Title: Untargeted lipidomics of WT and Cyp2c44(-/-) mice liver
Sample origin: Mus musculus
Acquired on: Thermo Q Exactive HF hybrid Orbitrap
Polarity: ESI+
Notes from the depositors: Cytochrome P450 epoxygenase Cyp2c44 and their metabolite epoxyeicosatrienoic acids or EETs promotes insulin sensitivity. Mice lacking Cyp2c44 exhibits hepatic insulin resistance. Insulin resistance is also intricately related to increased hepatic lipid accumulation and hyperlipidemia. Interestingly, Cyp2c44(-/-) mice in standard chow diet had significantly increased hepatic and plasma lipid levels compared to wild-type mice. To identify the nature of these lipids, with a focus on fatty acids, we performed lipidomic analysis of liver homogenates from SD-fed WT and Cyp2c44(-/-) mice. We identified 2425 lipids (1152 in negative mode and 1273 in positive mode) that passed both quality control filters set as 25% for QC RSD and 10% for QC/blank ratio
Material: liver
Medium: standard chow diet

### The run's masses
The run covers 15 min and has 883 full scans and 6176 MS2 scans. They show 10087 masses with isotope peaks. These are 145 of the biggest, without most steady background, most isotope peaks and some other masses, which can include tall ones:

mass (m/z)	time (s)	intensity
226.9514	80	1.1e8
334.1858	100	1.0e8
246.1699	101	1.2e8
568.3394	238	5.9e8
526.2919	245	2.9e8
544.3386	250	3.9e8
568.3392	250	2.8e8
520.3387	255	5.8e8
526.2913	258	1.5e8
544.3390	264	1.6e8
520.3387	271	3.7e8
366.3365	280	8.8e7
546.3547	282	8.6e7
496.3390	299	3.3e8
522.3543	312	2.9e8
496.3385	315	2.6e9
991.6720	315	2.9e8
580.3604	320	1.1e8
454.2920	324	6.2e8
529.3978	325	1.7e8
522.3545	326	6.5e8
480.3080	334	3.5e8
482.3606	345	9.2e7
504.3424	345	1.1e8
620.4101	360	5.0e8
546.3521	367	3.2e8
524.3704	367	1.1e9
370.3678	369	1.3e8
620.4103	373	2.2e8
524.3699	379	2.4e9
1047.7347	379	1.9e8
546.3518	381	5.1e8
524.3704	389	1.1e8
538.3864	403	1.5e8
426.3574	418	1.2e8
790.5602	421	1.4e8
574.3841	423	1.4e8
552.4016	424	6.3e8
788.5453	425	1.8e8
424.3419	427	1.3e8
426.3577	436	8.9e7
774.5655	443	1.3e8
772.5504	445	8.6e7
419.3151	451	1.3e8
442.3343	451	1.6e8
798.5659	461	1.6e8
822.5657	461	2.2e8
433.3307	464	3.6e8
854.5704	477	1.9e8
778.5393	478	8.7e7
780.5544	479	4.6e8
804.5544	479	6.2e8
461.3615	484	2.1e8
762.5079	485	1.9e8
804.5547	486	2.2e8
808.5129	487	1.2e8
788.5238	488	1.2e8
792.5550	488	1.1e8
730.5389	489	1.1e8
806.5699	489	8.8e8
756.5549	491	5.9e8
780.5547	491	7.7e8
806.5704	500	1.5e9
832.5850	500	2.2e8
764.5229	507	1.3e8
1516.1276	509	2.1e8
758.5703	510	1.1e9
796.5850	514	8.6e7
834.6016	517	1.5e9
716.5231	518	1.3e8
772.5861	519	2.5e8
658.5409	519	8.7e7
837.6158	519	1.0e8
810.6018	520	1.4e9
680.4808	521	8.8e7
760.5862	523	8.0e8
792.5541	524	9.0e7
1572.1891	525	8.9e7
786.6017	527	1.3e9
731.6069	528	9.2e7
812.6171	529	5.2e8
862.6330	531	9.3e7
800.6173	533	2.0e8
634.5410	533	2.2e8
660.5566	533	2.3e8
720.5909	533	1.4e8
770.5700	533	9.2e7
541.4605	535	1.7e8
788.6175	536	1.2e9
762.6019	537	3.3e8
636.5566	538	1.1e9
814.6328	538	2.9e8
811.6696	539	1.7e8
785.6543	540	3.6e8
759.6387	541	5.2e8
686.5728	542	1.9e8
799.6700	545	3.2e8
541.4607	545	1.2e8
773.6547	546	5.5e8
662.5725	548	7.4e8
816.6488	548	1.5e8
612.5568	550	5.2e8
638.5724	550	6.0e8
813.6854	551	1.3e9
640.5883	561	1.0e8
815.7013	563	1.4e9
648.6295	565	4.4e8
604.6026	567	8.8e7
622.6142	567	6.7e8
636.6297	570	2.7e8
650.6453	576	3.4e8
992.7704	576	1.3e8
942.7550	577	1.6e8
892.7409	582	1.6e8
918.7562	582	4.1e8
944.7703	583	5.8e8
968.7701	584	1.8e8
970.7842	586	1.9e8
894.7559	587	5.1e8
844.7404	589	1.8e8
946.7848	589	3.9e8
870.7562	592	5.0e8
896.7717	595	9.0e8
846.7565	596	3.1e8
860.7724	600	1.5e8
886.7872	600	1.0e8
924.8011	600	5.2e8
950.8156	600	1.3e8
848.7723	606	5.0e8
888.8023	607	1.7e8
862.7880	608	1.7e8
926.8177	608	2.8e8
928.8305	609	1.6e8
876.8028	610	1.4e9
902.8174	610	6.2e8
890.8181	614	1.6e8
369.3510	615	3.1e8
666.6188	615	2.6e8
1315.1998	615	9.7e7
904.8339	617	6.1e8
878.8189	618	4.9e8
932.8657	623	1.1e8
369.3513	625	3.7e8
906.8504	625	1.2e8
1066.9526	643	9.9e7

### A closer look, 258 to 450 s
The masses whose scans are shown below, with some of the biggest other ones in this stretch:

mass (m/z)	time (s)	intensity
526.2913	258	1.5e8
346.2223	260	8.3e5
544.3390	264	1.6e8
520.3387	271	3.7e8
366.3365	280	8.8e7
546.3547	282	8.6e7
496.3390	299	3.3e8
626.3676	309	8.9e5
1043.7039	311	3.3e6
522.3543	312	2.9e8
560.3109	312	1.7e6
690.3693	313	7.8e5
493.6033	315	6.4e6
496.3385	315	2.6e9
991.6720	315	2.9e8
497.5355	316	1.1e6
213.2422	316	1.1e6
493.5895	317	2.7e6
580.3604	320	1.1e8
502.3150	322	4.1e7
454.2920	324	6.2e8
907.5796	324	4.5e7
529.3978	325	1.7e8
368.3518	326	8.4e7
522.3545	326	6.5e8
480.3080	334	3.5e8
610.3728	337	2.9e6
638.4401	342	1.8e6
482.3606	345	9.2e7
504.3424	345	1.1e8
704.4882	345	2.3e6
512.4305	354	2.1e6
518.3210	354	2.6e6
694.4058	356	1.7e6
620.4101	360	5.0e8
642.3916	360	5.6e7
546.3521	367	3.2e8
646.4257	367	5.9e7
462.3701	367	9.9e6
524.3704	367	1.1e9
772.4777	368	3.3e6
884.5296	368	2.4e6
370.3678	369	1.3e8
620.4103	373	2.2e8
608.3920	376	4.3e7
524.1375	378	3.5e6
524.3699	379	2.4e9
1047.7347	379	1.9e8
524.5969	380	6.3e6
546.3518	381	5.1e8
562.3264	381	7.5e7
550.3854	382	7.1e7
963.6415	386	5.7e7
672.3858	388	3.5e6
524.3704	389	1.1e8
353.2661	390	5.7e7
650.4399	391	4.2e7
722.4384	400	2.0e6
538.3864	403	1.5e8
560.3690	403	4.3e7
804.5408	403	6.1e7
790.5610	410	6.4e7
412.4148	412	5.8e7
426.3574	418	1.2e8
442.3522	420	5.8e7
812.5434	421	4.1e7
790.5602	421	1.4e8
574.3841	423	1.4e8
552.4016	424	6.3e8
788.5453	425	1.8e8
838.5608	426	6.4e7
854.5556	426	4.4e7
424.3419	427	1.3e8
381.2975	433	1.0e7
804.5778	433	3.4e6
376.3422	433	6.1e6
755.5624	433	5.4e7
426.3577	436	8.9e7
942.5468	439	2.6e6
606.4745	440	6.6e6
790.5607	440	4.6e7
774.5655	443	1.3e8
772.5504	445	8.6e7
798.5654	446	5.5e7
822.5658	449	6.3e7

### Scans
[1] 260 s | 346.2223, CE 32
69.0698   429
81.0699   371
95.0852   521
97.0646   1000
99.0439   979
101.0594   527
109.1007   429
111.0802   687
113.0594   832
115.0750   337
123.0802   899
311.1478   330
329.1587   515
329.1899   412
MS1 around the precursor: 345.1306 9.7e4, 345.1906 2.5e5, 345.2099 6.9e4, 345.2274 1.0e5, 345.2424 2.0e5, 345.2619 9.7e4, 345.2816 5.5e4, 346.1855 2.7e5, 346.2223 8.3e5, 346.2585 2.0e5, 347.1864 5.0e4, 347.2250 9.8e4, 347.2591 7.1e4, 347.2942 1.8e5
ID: Ion C17H32NO6+, likely [M+NH4]+ of C17H28O6; structure open. Estimated probability 0.86.
Peaks:
  115.0750: C6H11O2+
  113.0594: C6H9O2+
  111.0802: C7H11O+
  109.1007: C8H13+
  101.0594: C5H9O2+
  99.0439: C5H7O2+
  97.0646: C6H9O+
  95.0852: C7H11+
  81.0699: C6H9+
  69.0698: C5H9+

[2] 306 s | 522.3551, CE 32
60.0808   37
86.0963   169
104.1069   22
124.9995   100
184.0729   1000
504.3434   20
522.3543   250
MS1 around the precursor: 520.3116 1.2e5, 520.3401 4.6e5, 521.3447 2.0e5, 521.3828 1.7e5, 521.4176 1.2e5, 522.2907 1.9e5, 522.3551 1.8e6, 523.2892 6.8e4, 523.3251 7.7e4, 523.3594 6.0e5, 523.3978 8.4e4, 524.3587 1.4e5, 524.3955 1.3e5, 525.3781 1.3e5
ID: Level 3: LPC 18:1 | C26H52NO7P | [M+H]+. The chain is known only by its carbons and double bonds.
Peaks:
  522.3543: C26H53NO7P+ precursor
  184.0729: C5H15NO4P+
  124.9995: C2H6O4P+
  86.0963: C5H12N+

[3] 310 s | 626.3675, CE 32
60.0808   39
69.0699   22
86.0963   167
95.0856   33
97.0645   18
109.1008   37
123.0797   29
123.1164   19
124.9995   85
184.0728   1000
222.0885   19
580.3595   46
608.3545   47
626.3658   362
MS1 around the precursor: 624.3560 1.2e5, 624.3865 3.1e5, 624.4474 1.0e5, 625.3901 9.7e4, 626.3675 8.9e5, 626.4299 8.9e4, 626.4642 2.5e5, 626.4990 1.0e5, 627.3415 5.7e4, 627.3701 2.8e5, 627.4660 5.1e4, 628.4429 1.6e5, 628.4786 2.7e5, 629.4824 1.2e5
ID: Ranked ion formulas (unconfirmed): C36H52NO8+, score 0.55; C29H57NO11P+, score 0.39. Under C36H52NO8+: peaks explained: 608.3545 C36H50NO7+, 580.3595 C35H50NO6+, 86.0963 C5H12N+.

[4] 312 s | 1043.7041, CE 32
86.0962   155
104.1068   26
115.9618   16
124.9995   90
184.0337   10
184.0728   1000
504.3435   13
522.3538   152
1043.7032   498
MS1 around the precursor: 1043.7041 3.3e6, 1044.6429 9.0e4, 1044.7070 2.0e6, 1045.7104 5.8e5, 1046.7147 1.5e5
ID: Comes out with scan 2, and the two masses fit one molecule, C26H52NO7P, as [M+H]+ there and [2M+H]+ here. Likely the lipid LPC 18:1 (C26H52NO7P, [2M+H]+). Another ion of the same compound would help confirm this. Estimated probability 0.82.
Peaks:
  1043.7032: C52H105N2O14P2+ precursor
  184.0728: C5H15NO4P+
  124.9995: C2H6O4P+
  86.0962: C5H12N+

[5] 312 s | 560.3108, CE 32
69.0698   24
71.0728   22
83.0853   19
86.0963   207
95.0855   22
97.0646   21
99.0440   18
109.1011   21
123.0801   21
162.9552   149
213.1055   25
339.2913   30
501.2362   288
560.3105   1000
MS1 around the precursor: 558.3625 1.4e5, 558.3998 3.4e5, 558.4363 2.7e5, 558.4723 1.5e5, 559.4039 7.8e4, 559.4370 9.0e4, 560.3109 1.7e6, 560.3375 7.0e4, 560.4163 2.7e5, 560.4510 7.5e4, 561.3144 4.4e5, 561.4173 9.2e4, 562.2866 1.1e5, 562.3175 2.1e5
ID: Comes out with scan 2, and together they fit one molecule, C26H52NO7P, as [M+H]+ there and [M+K]+ here. A weak lead: LPC 18:1, C26H52NO7P, [M+K]+. Another ion of the same compound would help confirm this. Estimated probability 0.68.
Peaks:
  560.3105: C26H52KNO7P+ precursor
  501.2362: C23H43KO7P+ loss of C3H9N
  339.2913: C24H37N+•
  162.9552: C2H5KO4P+
  109.1011: C8H13+
  99.0440: C5H7O2+
  97.0646: C6H9O+
  95.0855: C7H11+
  86.0963: C5H12N+
  83.0853: C6H11+
  69.0698: C5H9+

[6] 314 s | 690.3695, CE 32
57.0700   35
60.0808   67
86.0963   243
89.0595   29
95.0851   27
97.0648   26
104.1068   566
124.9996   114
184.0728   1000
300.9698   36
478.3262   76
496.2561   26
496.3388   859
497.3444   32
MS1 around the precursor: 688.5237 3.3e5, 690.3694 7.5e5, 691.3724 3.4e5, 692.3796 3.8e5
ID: Ranked ion formulas (unconfirmed): C33H56NO14+, score 0.32. Low-mass fragments fit 104.1068 C5H14NO+, 86.0963 C5H12N+, 60.0808 C3H10N+. Possible markers: 104.1068 (choline).

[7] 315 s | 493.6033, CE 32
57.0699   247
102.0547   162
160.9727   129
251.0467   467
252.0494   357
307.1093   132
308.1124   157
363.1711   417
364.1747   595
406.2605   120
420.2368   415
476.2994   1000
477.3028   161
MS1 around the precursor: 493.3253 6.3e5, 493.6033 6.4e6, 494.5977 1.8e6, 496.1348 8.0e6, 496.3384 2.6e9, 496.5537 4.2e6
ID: Low-mass fragments fit 102.0547 C4H8NO2+, 57.0699 C4H9+.

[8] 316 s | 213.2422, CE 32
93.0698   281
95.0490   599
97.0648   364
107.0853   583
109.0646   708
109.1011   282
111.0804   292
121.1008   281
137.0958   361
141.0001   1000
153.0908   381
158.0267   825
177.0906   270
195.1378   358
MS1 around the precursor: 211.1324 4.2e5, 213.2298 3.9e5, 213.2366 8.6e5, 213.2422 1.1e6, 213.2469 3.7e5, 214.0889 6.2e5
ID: No confident match or formula. The spectrum may be mixed.

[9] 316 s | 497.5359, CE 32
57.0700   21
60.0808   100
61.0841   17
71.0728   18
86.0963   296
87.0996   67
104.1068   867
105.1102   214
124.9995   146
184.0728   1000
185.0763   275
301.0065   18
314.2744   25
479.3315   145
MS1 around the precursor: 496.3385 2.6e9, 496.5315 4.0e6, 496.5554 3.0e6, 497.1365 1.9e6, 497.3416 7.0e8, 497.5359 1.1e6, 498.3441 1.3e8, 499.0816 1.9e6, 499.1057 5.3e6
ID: Low-mass fragments fit 104.1068 C5H14NO+, 86.0963 C5H12N+, 60.0808 C3H10N+. Possible markers: 104.1068 (choline). The spectrum may be mixed.

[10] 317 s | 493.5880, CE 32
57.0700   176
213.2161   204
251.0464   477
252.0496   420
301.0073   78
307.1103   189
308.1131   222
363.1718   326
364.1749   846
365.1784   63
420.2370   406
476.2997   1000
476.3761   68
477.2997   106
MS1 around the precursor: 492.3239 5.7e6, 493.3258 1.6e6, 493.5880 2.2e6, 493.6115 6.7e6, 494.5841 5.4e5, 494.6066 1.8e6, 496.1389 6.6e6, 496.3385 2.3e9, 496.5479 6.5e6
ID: Low-mass fragments fit 57.0700 C4H9+. The spectrum may be mixed.

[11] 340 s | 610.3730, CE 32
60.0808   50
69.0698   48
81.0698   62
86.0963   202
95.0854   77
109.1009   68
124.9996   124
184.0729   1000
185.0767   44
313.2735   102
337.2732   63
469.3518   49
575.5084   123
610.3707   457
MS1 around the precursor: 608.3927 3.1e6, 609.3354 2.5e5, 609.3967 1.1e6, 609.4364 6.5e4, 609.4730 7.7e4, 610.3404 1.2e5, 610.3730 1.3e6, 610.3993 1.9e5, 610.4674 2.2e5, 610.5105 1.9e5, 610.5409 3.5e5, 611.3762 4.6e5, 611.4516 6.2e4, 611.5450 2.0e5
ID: Ion C29H57NO10P+, likely [M+H]+ of C29H56NO10P; structure open. A better scan would help confirm this. Estimated probability 0.84.
Peaks:
  610.3707: C29H57NO10P+ precursor
  469.3518: C27H49O6+
  337.2732: C21H37O3+
  313.2735: C19H37O3+
  184.0729: C5H15NO4P+
  124.9996: C2H6O4P+
  109.1009: C8H13+
  95.0854: C7H11+
  86.0963: C5H12N+
  81.0698: C6H9+
  69.0698: C5H9+
  60.0808: C3H10N+

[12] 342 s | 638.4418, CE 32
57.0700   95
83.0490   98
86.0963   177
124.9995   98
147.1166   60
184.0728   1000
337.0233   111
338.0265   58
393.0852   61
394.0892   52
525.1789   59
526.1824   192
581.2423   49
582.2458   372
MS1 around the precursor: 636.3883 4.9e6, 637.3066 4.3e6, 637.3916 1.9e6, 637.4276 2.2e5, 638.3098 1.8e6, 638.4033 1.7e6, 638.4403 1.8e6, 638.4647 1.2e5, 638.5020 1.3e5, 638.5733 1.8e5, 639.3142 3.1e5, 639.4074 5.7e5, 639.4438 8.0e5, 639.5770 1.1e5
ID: Low-mass fragments fit 147.1166 C11H15+, 86.0963 C5H12N+, 57.0700 C4H9+. The spectrum may be mixed.

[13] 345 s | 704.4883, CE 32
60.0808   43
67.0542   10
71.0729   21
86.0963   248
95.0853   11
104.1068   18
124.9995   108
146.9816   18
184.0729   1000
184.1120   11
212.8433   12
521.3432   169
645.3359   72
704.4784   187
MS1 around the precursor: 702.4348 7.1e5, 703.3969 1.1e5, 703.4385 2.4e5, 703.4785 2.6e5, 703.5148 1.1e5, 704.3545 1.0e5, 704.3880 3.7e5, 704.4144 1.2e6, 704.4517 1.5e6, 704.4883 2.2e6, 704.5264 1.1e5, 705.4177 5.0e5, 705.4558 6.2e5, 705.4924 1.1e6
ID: Ranked ion formulas (unconfirmed): C37H71NO9P+, score 0.32. Low-mass fragments fit 86.0963 C5H12N+. The spectrum may be mixed.

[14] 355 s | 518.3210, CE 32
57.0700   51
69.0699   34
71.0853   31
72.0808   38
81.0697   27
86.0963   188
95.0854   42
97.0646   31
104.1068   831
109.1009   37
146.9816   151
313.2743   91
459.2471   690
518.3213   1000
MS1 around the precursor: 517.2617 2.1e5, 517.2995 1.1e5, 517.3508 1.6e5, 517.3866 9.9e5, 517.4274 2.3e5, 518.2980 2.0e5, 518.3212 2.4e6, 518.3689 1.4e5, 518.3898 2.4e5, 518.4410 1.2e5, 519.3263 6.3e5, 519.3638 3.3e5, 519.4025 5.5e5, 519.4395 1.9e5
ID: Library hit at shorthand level: LPC 16:0 | C24H50NO7P | [M+Na]+.
Peaks:
  518.3213: C24H50NNaO7P+ precursor
  459.2471: C21H41NaO7P+ loss of C3H9N
  313.2743: C19H37O3+
  146.9816: C2H5NaO4P+
  109.1009: C8H13+
  104.1068: C5H14NO+
  95.0854: C7H11+
  86.0963: C5H12N+
  81.0697: C6H9+
  71.0853: C5H11+
  69.0699: C5H9+
  57.0700: C4H9+

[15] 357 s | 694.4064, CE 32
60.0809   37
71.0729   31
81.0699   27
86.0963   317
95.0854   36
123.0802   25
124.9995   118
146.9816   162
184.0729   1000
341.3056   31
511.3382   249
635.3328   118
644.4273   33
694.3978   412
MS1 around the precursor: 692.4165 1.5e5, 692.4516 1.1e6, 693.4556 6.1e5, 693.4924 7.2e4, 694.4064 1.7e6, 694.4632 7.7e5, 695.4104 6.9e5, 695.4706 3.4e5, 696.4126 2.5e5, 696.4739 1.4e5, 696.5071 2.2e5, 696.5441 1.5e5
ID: Ion formula probably C35H62NNaO9P+. Estimated probability 0.62.
Peaks:
  694.3978: C35H62NNaO9P+ precursor
  635.3328: C32H53NaO9P+ loss of C3H9N
  146.9816: C2H5NaO4P+
  86.0963: C5H12N+

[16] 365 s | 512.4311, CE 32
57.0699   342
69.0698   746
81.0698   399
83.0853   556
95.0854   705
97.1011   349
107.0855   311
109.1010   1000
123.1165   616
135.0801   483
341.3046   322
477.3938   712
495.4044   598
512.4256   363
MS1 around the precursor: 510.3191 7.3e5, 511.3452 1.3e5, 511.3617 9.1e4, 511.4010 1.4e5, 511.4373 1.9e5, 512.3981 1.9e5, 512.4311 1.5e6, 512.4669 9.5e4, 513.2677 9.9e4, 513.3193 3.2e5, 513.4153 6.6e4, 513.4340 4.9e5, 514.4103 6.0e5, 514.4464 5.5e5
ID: The ion is C30H58NO5+. Estimated probability 0.93.
Peaks:
  512.4256: C30H58NO5+ precursor
  495.4044: C30H55O5+ loss of NH3
  477.3938: C30H53O4+ loss of H2O + NH3
  341.3046: C21H41O3+
  135.0801: C9H11O+
  109.1010: C8H13+
  107.0855: C8H11+
  97.1011: C7H13+
  95.0854: C7H11+
  83.0853: C6H11+
  81.0698: C6H9+
  69.0698: C5H9+
  57.0699: C4H9+

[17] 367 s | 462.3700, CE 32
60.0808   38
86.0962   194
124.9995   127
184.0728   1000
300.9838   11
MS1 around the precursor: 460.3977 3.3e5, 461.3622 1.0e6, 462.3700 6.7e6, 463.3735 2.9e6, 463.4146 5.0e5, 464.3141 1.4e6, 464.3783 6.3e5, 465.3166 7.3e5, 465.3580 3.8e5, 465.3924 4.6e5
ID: Ranked ion formulas (unconfirmed): C25H53NO4P+, score 0.77. Under C25H53NO4P+: peaks explained: 184.0728 C5H15NO4P+, 124.9995 C2H6O4P+, 86.0962 C5H12N+.

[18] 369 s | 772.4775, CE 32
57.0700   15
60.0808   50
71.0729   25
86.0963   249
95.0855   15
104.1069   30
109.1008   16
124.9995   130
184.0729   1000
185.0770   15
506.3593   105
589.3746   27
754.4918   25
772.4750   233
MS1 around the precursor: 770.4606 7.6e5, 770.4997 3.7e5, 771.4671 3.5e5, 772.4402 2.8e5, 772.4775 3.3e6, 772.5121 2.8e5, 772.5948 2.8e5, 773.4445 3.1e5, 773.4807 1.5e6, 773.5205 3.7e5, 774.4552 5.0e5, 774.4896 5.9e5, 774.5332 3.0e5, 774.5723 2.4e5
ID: Low-mass fragments fit 86.0963 C5H12N+, 60.0808 C3H10N+.

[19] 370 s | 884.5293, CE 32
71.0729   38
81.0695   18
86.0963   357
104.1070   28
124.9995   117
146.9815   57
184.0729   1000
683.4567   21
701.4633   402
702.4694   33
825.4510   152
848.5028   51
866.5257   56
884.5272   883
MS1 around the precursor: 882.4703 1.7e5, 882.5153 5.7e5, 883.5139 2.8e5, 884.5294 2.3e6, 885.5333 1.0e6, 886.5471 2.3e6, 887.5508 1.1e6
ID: Losses from the precursor: C3H9N to 825.4510. Low-mass fragments fit 86.0963 C5H12N+.

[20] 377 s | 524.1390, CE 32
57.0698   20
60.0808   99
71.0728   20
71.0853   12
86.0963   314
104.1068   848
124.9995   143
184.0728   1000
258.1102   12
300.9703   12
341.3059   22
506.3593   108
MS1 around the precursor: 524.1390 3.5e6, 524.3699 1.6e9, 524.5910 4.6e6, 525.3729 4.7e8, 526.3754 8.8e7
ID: Ranked ion formulas (unconfirmed): C15H32N3O13P2+, score 0.12. Low-mass fragments fit 104.1068 C5H14NO+, 86.0963 C5H12N+, 60.0808 C3H10N+. Possible markers: 104.1068 (choline). The spectrum may be mixed.

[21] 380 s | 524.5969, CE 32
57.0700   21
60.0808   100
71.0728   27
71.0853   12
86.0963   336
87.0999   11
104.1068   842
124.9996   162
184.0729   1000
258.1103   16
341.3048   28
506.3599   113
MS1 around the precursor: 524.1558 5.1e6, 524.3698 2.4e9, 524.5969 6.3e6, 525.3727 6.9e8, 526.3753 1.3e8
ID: Low-mass fragments fit 104.1068 C5H14NO+, 86.0963 C5H12N+, 60.0808 C3H10N+. Possible markers: 104.1068 (choline). The spectrum may be mixed.

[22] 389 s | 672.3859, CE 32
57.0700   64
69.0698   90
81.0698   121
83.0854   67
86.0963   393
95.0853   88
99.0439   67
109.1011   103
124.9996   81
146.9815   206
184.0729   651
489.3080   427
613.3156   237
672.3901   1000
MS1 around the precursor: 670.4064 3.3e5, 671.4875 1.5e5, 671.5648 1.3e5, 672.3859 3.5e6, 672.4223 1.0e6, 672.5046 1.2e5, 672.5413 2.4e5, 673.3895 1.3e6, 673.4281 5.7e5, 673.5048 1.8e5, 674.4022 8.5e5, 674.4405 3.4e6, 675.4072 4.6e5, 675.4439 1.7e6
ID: Low-mass fragments fit 109.1011 C8H13+, 95.0853 C7H11+, 86.0963 C5H12N+, 83.0854 C6H11+, 81.0698 C6H9+, 69.0698 C5H9+, 57.0700 C4H9+.

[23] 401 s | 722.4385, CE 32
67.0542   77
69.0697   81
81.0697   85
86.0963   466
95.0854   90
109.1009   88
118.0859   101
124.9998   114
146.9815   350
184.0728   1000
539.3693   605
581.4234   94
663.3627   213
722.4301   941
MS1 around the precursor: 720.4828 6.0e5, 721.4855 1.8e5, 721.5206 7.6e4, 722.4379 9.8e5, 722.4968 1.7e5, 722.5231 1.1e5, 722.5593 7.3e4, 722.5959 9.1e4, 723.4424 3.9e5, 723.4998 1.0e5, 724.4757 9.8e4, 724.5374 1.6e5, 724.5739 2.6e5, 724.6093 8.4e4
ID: Losses from the precursor: C3H9N to 663.3627. Low-mass fragments fit 118.0859 C5H12NO2+, 109.1009 C8H13+, 95.0854 C7H11+, 86.0963 C5H12N+, 81.0697 C6H9+, 69.0697 C5H9+, 67.0542 C5H7+.

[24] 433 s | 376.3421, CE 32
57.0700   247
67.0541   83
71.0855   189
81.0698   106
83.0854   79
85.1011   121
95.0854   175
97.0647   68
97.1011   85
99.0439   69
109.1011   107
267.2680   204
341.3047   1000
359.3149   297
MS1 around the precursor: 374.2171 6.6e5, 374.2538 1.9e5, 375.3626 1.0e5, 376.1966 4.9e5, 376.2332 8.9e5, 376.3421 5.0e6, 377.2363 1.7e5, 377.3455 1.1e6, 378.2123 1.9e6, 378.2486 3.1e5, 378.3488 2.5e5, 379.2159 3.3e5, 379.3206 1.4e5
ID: C21H42O4, [M+NH4]+: MG 18:0 or an isomer (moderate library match). The spectrum gives chain length, not branching or attachment site.
Peaks:
  341.3047: C21H41O3+ loss of H2O + NH3
  267.2680: C18H35O+
  109.1011: C8H13+
  97.1011: C7H13+
  95.0854: C7H11+
  85.1011: C6H13+
  83.0854: C6H11+
  81.0698: C6H9+
  71.0855: C5H11+

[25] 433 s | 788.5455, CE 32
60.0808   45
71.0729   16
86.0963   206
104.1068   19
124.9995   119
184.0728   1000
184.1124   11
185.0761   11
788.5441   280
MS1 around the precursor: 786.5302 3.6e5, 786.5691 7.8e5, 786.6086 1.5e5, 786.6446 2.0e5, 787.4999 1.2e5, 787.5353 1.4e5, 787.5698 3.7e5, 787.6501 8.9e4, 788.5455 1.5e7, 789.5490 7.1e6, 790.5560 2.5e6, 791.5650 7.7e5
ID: Likely the lipid PS 36:2 (C42H78NO10P, [M+H]+). Estimated probability 0.85.
Peaks:
  788.5441: C42H79NO10P+ precursor
  184.0728: C5H15NO4P+
  124.9995: C2H6O4P+
  86.0963: C5H12N+
  60.0808: C3H10N+

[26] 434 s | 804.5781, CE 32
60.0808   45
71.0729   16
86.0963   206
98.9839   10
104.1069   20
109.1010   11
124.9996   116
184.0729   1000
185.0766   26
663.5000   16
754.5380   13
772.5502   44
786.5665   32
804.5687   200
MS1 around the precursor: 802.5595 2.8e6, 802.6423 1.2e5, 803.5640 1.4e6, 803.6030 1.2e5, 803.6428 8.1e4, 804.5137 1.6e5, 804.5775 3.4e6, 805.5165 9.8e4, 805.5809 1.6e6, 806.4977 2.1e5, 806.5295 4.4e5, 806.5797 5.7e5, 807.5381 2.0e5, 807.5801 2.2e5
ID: Ion formula probably C43H83NO10P+. Estimated probability 0.63.
Peaks:
  804.5687: C43H83NO10P+ precursor
  772.5502: C42H79NO9P+ loss of CH4O
  184.0729: C5H15NO4P+
  124.9996: C2H6O4P+
  86.0963: C5H12N+
  60.0808: C3H10N+

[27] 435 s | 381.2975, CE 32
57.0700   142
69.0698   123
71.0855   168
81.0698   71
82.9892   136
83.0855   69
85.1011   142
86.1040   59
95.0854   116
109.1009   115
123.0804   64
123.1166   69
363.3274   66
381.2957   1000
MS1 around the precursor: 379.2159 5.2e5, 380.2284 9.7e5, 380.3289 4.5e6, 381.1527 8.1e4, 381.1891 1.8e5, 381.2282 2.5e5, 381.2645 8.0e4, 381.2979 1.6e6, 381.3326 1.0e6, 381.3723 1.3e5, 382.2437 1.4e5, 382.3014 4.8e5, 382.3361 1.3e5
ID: Comes out with scan 24, and the two masses fit one molecule, C21H42O4, as [M+NH4]+ there and [M+Na]+ here. So this ion is probably C21H42NaO4+.
Peaks:
  381.2957: C21H42NaO4+ precursor
  109.1009: C8H13+
  95.0854: C7H11+
  85.1011: C6H13+
  83.0855: C6H11+
  81.0698: C6H9+
  71.0855: C5H11+
  69.0698: C5H9+
  57.0700: C4H9+

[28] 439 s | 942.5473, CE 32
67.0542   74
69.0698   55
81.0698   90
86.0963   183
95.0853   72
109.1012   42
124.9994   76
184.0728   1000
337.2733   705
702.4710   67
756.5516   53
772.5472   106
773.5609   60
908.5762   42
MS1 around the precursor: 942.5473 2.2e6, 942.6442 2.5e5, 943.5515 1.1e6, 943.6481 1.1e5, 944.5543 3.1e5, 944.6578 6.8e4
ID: Low-mass fragments fit 95.0853 C7H11+, 86.0963 C5H12N+, 81.0698 C6H9+, 69.0698 C5H9+, 67.0542 C5H7+.

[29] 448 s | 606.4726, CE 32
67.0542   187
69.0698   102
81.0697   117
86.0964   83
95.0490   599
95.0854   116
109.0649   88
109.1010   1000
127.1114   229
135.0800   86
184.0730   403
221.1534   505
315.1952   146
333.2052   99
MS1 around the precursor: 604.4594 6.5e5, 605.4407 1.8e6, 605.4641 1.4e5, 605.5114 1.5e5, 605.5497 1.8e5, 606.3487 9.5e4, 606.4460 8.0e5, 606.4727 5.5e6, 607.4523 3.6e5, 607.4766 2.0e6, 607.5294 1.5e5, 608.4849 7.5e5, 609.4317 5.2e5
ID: Ranked ion formulas (unconfirmed): C36H64NO6+, score 0.88. Under C36H64NO6+: peaks explained: 333.2052 C20H29O4+, 315.1952 C20H27O3+, 221.1534 C14H21O2+, 135.0800 C9H11O+, 127.1114 C8H15O+, 109.1010 C8H13+, 109.0649 C7H9O+, 95.0854 C7H11+, 95.0490 C6H7O+, 81.0697 C6H9+, 69.0698 C5H9+, 67.0542 C5H7+.

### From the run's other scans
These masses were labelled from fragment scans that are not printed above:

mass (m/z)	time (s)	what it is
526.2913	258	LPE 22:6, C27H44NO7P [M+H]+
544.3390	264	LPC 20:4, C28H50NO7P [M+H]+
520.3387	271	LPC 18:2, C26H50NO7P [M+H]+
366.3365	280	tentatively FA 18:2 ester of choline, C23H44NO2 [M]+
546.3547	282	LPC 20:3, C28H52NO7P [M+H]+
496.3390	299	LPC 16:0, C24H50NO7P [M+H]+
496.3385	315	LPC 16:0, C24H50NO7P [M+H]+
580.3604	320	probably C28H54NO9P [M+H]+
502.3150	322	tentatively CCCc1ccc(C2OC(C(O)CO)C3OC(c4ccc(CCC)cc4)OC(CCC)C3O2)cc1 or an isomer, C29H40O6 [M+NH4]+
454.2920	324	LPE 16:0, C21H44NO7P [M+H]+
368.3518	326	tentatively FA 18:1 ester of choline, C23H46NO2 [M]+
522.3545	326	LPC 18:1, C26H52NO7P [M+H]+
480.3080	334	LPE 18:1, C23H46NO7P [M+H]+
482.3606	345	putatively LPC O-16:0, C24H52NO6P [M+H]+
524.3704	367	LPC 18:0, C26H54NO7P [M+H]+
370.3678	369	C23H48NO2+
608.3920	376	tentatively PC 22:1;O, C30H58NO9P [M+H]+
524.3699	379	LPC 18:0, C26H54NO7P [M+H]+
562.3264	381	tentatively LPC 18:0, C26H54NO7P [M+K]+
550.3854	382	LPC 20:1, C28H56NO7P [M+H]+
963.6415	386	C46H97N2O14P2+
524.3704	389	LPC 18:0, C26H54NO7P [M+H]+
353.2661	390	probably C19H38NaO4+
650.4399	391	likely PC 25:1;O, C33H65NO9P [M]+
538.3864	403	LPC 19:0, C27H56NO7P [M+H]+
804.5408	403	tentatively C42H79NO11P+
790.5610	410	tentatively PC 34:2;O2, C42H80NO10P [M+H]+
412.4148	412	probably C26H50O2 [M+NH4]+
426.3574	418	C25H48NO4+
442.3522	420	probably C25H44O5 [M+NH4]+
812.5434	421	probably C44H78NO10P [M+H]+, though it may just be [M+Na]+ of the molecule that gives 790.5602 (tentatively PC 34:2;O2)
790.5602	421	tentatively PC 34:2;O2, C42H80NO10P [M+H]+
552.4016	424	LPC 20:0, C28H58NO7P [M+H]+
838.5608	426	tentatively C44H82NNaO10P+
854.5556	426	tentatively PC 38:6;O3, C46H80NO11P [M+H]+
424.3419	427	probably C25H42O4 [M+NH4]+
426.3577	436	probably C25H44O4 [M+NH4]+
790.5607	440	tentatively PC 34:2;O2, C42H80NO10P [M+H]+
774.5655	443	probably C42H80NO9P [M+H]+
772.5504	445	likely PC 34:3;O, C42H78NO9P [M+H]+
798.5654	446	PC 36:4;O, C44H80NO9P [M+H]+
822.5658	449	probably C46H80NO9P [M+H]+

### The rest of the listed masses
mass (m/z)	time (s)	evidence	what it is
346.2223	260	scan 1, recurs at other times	probably C17H28O6 [M+NH4]+ (perhaps background, or a peak's tail)
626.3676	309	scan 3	unassigned
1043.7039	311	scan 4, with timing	probably [2M+H]+ of the molecule that gives 522.3543 (LPC 18:1)
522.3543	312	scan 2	LPC 18:1, C26H52NO7P [M+H]+
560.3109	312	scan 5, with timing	probably [M+K]+ of the molecule that gives 522.3543 (LPC 18:1)
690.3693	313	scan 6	unassigned
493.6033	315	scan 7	unassigned
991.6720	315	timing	probably [2M+H]+ of the molecule that gives 496.3385 (LPC 16:0)
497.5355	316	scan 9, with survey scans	probably an isotope peak of 496.5306
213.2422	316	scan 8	unassigned
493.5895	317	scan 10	unassigned
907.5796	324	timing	probably [2M+H]+ of the molecule that gives 454.2920 (LPE 16:0)
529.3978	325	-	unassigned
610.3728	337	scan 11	probably C29H56NO10P [M+H]+
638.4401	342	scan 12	unassigned
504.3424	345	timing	probably [M+Na]+ of the molecule that gives 482.3606 (putatively LPC O-16:0)
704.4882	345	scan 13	unassigned
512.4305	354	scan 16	C30H58NO5+
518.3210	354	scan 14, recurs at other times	putatively LPC 16:0, C24H50NO7P [M+Na]+ (perhaps background, or a peak's tail)
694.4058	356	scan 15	tentatively C35H62NNaO9P+
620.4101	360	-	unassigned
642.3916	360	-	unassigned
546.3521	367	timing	probably [M+Na]+ of the molecule that gives 524.3704 (LPC 18:0)
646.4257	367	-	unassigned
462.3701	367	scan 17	unassigned
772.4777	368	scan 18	unassigned
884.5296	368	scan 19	unassigned
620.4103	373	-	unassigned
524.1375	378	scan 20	unassigned
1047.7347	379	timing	probably [2M+H]+ of the molecule that gives 524.3699 (LPC 18:0)
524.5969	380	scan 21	unassigned
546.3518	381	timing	probably [M+Na]+ of the molecule that gives 562.3264 (tentatively LPC 18:0)
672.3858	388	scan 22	unassigned
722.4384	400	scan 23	unassigned
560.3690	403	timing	probably [M+Na]+ of the molecule that gives 538.3864 (LPC 19:0)
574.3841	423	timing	probably [M+Na]+ of the molecule that gives 552.4016 (LPC 20:0)
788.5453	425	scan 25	likely PS 36:2, C42H78NO10P [M+H]+
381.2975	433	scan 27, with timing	probably [M+Na]+ of the molecule that gives 376.3422 (tentatively MG 18:0 or an isomer)
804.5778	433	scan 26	tentatively C43H83NO10P+
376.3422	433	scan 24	tentatively MG 18:0 or an isomer, C21H42O4 [M+NH4]+
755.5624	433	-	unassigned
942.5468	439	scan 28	unassigned
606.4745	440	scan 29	unassigned

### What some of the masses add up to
- At 312 s, 3 masses probably come from one molecule, LPC 18:1 (C26H52NO7P): 522.3543 [M+H]+, 560.3109 [M+K]+ and 1043.7039 [2M+H]+.
- At 315 s, 2 masses probably come from one molecule, LPC 16:0 (C24H50NO7P): 496.3385 [M+H]+ and 991.6720 [2M+H]+.
- At 324 s, 2 masses probably come from one molecule, LPE 16:0 (C21H44NO7P): 454.2920 [M+H]+ and 907.5796 [2M+H]+.
- At 345 s, 2 masses probably come from one molecule, putatively LPC O-16:0 (C24H52NO6P): 482.3606 [M+H]+ and 504.3424 [M+Na]+.
- At 367 s, 2 masses probably come from one molecule, LPC 18:0 (C26H54NO7P): 524.3704 [M+H]+ and 546.3521 [M+Na]+.
- At 379 s, 2 masses probably come from one molecule, LPC 18:0 (C26H54NO7P): 524.3699 [M+H]+ and 1047.7347 [2M+H]+.
- At 381 s, 2 masses probably come from one molecule, tentatively LPC 18:0 (C26H54NO7P): 562.3264 [M+K]+ and 546.3518 [M+Na]+.
- At 403 s, 2 masses probably come from one molecule, LPC 19:0 (C27H56NO7P): 538.3864 [M+H]+ and 560.3690 [M+Na]+.
- At 424 s, 2 masses probably come from one molecule, LPC 20:0 (C28H58NO7P): 552.4016 [M+H]+ and 574.3841 [M+Na]+.
- At 433 s, 2 masses probably come from one molecule, tentatively MG 18:0 or an isomer (C21H42O4): 376.3422 [M+NH4]+ and 381.2975 [M+Na]+.